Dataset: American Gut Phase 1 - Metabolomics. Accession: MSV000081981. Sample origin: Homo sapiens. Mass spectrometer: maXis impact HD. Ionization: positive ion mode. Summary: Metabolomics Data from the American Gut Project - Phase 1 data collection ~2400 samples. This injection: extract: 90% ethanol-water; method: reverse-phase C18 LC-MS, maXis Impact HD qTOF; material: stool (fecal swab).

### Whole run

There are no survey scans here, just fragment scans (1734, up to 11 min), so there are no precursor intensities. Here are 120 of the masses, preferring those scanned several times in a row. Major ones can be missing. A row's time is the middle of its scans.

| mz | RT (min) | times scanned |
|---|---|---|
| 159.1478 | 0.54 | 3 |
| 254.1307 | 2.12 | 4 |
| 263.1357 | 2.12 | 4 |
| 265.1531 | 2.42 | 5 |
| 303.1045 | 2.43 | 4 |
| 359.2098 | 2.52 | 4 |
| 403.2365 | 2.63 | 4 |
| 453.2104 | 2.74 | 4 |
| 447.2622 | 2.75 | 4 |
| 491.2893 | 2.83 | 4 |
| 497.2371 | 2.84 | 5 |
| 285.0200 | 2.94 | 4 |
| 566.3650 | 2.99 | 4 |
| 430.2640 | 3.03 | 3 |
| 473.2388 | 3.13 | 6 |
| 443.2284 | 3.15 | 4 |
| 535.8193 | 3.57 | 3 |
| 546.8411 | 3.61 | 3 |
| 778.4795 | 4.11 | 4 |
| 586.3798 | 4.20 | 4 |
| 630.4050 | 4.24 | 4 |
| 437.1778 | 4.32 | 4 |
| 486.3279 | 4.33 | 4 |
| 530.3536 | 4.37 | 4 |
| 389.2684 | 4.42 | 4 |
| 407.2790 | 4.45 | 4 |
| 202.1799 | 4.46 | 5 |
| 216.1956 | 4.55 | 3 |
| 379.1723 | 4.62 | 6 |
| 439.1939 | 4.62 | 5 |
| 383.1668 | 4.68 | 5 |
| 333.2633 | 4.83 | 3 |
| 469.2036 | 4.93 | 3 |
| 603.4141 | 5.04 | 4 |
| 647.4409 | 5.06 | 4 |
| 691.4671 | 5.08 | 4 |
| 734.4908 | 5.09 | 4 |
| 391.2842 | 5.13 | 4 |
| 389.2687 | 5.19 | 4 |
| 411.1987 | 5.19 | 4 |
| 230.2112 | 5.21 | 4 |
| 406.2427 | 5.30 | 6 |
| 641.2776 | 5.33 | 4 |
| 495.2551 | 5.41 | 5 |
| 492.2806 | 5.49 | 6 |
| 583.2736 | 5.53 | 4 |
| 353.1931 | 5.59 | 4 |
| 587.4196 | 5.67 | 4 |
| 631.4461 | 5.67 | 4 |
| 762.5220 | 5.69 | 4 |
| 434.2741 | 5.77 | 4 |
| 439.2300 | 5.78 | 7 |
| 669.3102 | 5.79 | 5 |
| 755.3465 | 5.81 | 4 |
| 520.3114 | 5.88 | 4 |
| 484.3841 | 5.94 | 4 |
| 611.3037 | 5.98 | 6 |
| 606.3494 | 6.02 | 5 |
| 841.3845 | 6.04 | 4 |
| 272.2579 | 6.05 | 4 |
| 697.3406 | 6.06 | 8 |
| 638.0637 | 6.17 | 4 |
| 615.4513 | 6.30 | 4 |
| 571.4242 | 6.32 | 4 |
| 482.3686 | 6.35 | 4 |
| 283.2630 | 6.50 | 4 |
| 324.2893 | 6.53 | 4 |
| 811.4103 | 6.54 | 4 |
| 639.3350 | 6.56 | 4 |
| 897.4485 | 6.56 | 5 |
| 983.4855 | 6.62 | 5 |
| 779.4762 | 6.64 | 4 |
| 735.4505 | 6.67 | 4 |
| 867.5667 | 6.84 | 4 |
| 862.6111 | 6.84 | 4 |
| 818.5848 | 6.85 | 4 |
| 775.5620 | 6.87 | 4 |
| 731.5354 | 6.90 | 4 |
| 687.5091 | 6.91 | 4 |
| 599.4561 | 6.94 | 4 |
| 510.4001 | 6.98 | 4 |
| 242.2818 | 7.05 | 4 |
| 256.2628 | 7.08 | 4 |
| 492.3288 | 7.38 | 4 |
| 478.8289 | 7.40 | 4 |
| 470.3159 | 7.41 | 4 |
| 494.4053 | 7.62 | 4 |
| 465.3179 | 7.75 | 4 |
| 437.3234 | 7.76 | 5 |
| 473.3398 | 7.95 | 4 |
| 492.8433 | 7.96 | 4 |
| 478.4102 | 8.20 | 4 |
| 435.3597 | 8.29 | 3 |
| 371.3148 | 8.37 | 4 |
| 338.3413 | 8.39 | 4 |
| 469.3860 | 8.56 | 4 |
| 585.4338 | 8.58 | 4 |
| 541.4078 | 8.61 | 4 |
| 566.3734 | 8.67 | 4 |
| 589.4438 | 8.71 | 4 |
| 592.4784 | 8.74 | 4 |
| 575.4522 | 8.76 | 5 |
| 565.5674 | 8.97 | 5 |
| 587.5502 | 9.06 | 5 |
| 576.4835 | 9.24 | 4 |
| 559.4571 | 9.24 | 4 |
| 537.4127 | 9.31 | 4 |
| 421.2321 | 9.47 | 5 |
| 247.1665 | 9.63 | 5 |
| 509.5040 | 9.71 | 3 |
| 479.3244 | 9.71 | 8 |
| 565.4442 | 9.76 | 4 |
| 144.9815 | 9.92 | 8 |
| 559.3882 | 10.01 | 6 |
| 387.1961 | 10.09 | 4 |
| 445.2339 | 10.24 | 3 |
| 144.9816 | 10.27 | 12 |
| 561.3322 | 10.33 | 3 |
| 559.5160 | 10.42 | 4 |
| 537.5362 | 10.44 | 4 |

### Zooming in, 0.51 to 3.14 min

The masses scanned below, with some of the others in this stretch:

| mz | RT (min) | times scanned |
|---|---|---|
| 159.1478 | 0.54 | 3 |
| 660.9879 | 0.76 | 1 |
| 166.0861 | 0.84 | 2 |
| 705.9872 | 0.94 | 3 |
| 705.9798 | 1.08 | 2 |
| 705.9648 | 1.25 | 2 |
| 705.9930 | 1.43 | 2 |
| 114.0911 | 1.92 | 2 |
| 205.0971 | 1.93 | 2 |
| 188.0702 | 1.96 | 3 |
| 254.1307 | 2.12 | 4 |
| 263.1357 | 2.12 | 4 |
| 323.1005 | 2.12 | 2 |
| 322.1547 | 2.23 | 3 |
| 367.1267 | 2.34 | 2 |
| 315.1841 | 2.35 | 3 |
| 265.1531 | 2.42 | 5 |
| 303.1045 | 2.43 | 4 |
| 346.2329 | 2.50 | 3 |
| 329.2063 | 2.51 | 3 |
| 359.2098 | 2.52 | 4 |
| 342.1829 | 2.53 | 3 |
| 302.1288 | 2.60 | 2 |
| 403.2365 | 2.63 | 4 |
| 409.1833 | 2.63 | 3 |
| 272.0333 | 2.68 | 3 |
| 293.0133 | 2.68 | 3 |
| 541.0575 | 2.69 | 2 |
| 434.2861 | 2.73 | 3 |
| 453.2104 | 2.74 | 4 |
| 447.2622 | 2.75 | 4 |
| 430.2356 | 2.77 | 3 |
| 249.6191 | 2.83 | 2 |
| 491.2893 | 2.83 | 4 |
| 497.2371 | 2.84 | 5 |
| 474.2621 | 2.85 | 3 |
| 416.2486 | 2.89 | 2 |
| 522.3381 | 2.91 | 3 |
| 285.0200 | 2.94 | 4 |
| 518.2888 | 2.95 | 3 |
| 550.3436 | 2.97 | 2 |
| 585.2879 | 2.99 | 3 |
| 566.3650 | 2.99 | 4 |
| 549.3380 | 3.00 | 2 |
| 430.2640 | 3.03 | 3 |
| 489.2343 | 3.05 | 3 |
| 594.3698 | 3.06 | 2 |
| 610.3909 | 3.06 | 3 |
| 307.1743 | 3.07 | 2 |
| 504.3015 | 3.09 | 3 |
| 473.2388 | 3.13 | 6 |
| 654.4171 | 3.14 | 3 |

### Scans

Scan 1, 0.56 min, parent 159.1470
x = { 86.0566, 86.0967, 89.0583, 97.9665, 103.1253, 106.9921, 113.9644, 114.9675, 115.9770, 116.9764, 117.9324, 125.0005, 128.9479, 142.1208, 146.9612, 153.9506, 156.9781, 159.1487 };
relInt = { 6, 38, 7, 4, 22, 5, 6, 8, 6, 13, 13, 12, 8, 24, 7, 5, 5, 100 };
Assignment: Neutral losses: NH3 to 142.1208. No confident formula. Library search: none.

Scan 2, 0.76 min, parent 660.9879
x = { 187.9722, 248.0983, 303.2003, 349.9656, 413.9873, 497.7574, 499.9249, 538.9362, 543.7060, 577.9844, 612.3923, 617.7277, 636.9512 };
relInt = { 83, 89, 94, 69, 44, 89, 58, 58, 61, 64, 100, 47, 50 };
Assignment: Likely inorganic or metal-containing ion. (p = 0.65)

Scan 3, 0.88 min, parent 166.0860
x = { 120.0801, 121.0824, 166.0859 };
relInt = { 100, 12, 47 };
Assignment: [M+H]+ of C9H11NO2, probably Phenylalanine, NC(Cc1ccccc1)C(=O)O. (p = 0.88).
Candidates for C9H11NO2 [M+H]+, with the chance of each: Phenylalanine, NC(Cc1ccccc1)C(=O)O, p=88%; none of these, p=12%
Peak formulas, by exact mass: 166.0859 precursor; 120.0801 C8H10N+ phenylalanine immonium

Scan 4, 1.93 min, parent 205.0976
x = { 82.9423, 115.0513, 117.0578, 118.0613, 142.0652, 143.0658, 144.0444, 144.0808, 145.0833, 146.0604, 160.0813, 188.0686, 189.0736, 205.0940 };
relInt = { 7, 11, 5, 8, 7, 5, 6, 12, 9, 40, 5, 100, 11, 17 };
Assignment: Ion formula C11H13N2O2+; adduct and structure open. This scan alone may not settle the call.

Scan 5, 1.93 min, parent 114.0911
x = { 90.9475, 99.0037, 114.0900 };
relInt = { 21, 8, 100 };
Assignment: Ion formula C6H12NO+; adduct and structure open. This scan alone may not settle the call.

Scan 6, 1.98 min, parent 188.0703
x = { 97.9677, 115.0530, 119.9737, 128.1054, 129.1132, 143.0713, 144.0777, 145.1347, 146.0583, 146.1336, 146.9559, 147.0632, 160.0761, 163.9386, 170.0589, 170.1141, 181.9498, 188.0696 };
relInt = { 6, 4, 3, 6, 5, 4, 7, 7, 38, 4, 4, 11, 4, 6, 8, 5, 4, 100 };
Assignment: Ion formula C11H10NO2+; adduct and structure open.

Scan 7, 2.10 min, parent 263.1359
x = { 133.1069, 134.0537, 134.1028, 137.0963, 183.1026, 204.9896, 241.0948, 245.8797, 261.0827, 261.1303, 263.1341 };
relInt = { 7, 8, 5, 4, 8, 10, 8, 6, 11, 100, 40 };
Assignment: Tentative composition C12H20N2NaO3+. This ion alone may not settle the call.

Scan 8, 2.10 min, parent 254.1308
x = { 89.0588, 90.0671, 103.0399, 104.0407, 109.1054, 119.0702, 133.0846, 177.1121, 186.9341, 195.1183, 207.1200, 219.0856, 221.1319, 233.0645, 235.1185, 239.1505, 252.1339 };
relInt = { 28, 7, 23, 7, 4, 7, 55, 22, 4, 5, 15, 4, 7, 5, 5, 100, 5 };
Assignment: No confident formula. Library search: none.

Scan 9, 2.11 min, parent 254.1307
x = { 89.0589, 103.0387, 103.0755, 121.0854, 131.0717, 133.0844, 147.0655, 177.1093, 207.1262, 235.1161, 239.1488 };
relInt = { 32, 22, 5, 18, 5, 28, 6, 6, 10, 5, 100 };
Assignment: No confident formula. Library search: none.

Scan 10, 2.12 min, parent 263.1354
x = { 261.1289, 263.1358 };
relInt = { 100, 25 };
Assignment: Tentative composition C12H20N2NaO3+. This ion alone may not settle the call.

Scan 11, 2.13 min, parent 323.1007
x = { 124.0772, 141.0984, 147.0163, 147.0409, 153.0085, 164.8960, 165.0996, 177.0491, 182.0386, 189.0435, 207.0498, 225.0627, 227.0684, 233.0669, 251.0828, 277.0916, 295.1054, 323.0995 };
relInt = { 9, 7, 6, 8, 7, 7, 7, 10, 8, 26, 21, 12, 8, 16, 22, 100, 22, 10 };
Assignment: Tentative composition C18H15N2O4+. This scan alone may not settle the call.

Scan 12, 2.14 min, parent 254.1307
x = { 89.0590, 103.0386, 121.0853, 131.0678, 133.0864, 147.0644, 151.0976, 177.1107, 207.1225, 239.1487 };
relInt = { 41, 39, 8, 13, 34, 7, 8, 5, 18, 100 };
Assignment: No confident formula. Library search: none.

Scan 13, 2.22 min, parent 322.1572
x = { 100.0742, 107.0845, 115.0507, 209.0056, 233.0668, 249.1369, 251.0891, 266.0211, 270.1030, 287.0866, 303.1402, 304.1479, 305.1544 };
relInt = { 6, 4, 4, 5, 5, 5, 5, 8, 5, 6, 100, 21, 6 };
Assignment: Tentative formulas, best first: C16H24N3O2S+ 0.08. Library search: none.

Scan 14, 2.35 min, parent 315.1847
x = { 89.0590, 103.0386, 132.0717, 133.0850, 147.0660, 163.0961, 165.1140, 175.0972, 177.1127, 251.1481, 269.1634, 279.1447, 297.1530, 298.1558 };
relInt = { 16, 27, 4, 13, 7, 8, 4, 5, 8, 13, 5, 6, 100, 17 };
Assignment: Probably not a sample metabolite as such: magnesium adduct ion, MgC15H31O3S+. (p = 0.50)

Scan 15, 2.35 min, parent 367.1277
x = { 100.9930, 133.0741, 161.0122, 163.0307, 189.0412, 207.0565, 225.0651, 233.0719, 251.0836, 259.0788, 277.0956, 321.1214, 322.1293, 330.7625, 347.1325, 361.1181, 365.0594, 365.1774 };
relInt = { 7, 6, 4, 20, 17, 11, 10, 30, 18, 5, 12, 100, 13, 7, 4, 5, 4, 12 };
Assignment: Tentative composition C20H19N2O5+. This scan alone may not settle the call. (p = 0.78).
Peak formulas, by exact mass: 322.1293 C19H18N2O3+•; 321.1214 C19H17N2O3+ (loss of CH2O2); 277.0956 C17H13N2O2+ (loss of C3H6O3); 233.0719 C15H9N2O+; 225.0651 C13H9N2O2+; 189.0412 C10H7NO3+•

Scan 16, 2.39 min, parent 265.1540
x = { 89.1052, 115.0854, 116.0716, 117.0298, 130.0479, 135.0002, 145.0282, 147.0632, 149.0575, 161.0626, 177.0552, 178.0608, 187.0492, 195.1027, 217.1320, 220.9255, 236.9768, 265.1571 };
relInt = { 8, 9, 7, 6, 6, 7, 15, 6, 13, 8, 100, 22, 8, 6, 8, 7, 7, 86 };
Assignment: Low-mass fragments fit 115.0854 C5H11N2O+. Tentative formulas, best first: C14H21N2O3+ 0.24. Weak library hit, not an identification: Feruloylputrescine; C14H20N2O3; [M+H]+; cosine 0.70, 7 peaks.

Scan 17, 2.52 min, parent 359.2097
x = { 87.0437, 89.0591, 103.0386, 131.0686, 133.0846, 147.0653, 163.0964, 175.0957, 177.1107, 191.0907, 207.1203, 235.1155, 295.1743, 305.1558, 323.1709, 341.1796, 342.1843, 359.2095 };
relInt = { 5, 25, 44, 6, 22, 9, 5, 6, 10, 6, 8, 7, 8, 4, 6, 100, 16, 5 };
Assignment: Probably not a sample metabolite as such: magnesium adduct ion, MgC17H35O4S+. (p = 0.81)

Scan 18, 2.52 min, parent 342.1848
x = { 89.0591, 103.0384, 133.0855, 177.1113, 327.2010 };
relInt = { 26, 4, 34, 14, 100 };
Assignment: Probably not a sample metabolite as such: magnesium adduct ion, MgC18H28N3S+. (p = 0.64)

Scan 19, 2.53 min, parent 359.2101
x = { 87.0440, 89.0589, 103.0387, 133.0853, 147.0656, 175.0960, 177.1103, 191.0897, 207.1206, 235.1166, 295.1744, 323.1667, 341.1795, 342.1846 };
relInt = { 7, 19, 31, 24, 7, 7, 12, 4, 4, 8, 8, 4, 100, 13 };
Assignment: Probably not a sample metabolite as such: magnesium adduct ion, MgC17H35O4S+. (p = 0.81)

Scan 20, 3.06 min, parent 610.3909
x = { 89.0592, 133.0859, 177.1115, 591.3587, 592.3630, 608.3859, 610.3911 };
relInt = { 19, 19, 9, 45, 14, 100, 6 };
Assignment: Low-mass fragments fit 133.0859 C6H13O3+, 89.0592 C4H9O2+. Commonly read as 133.0859 (polyethylene glycol unit), 89.0592 (polyethylene glycol unit), though other structures fit. No confident formula. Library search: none.

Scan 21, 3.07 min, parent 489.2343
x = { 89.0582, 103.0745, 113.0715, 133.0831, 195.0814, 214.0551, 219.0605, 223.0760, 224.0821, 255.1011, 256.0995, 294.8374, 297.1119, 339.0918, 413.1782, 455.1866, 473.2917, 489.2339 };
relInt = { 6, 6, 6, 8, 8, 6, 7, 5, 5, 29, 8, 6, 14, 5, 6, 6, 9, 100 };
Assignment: Low-mass fragments fit 113.0715 C5H9N2O+. No confident formula. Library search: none.

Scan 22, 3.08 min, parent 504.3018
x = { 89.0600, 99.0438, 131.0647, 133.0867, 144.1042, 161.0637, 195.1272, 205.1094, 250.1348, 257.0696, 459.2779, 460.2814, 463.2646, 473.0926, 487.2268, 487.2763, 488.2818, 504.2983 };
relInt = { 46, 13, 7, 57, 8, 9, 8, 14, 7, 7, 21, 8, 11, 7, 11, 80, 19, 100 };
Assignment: Tentative composition C21H46NO12+. This ion alone may not settle the call. (p = 0.58).
Peak formulas, by exact mass: 504.2983 precursor; 487.2763 C21H43O12+ (loss of NH3); 459.2779 C20H43O11+ (loss of CH3NO); 205.1094 C12H15NO2+•; 133.0867 C6H13O3+; 99.0438 C5H7O2+; 89.0600 C4H9O2+

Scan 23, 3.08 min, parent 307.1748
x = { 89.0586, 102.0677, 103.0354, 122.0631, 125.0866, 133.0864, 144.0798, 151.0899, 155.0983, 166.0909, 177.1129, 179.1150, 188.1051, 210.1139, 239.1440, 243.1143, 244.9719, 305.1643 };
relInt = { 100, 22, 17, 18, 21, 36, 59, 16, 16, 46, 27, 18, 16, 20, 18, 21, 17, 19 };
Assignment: Low-mass fragments fit 144.0798 C10H10N+, 133.0864 C6H13O3+, 89.0586 C4H9O2+. Commonly read as 133.0864 (polyethylene glycol unit), 89.0586 (polyethylene glycol unit), though other structures fit. No confident formula. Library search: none.

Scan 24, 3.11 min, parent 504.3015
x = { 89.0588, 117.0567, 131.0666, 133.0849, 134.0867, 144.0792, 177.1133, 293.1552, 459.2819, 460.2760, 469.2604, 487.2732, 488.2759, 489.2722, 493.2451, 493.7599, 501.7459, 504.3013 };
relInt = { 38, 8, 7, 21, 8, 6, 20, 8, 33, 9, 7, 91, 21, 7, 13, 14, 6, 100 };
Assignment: Tentative composition C21H46NO12+. This ion alone may not settle the call. (p = 0.83).
Peak formulas, by exact mass: 504.3013 precursor; 487.2732 C21H43O12+ (loss of NH3); 460.2760 C19H42NO11+ (loss of C2H4O); 459.2819 C20H43O11+ (loss of CH3NO); 133.0849 C6H13O3+; 89.0588 C4H9O2+

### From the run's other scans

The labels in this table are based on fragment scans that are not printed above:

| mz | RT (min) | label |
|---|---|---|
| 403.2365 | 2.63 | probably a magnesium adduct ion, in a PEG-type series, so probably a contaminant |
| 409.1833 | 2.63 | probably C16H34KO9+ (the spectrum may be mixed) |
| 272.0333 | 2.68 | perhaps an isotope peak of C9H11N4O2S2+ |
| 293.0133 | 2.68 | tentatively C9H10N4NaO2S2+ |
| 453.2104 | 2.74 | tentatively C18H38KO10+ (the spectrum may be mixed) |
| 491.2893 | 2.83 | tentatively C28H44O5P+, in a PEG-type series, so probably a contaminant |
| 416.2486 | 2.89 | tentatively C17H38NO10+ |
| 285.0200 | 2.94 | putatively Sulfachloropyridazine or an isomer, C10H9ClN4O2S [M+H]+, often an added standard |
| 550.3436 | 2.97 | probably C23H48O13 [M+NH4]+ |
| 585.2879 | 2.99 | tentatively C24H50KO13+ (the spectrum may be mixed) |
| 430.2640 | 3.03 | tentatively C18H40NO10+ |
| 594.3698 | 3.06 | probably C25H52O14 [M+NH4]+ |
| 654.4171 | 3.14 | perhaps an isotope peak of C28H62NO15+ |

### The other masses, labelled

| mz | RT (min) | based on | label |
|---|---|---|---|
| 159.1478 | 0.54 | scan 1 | unassigned |
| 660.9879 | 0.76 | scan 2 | probably an inorganic or metal-containing ion |
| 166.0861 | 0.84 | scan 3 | likely Phenylalanine, C9H11NO2 [M+H]+ |
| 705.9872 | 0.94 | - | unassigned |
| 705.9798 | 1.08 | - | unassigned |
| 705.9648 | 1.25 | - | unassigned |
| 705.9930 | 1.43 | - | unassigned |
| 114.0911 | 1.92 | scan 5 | probably C6H12NO+ |
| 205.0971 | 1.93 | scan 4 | probably C11H13N2O2+ |
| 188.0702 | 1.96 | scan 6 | probably C11H10NO2+ |
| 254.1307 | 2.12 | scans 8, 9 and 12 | unassigned |
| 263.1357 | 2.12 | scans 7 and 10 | tentatively C12H20N2NaO3+ |
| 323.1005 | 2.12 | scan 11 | tentatively C18H15N2O4+ |
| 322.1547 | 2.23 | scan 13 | unassigned |
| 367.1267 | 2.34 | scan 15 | tentatively C20H19N2O5+ |
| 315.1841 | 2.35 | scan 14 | probably a magnesium adduct ion, in a PEG-type series, so probably a contaminant |
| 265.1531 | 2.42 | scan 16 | unassigned |
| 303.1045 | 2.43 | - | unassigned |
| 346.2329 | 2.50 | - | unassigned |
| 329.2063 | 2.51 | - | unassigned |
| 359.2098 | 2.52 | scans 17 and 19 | probably a magnesium adduct ion, in a PEG-type series, so probably a contaminant |
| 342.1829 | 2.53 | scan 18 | probably a magnesium adduct ion |
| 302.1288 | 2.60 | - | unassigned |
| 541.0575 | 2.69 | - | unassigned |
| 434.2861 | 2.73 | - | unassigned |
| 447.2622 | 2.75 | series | likely an ethoxylated polymer, in a series 44.026 Da apart in neutral mass |
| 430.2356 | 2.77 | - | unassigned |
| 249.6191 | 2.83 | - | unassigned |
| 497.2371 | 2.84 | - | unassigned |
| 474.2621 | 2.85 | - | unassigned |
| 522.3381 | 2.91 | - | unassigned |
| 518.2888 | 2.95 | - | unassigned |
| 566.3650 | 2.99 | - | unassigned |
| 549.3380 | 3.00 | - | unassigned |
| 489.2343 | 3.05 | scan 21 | unassigned |
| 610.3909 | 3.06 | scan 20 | unassigned |
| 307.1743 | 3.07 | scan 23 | unassigned |
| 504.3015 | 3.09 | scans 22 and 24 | tentatively C21H46NO12+ |
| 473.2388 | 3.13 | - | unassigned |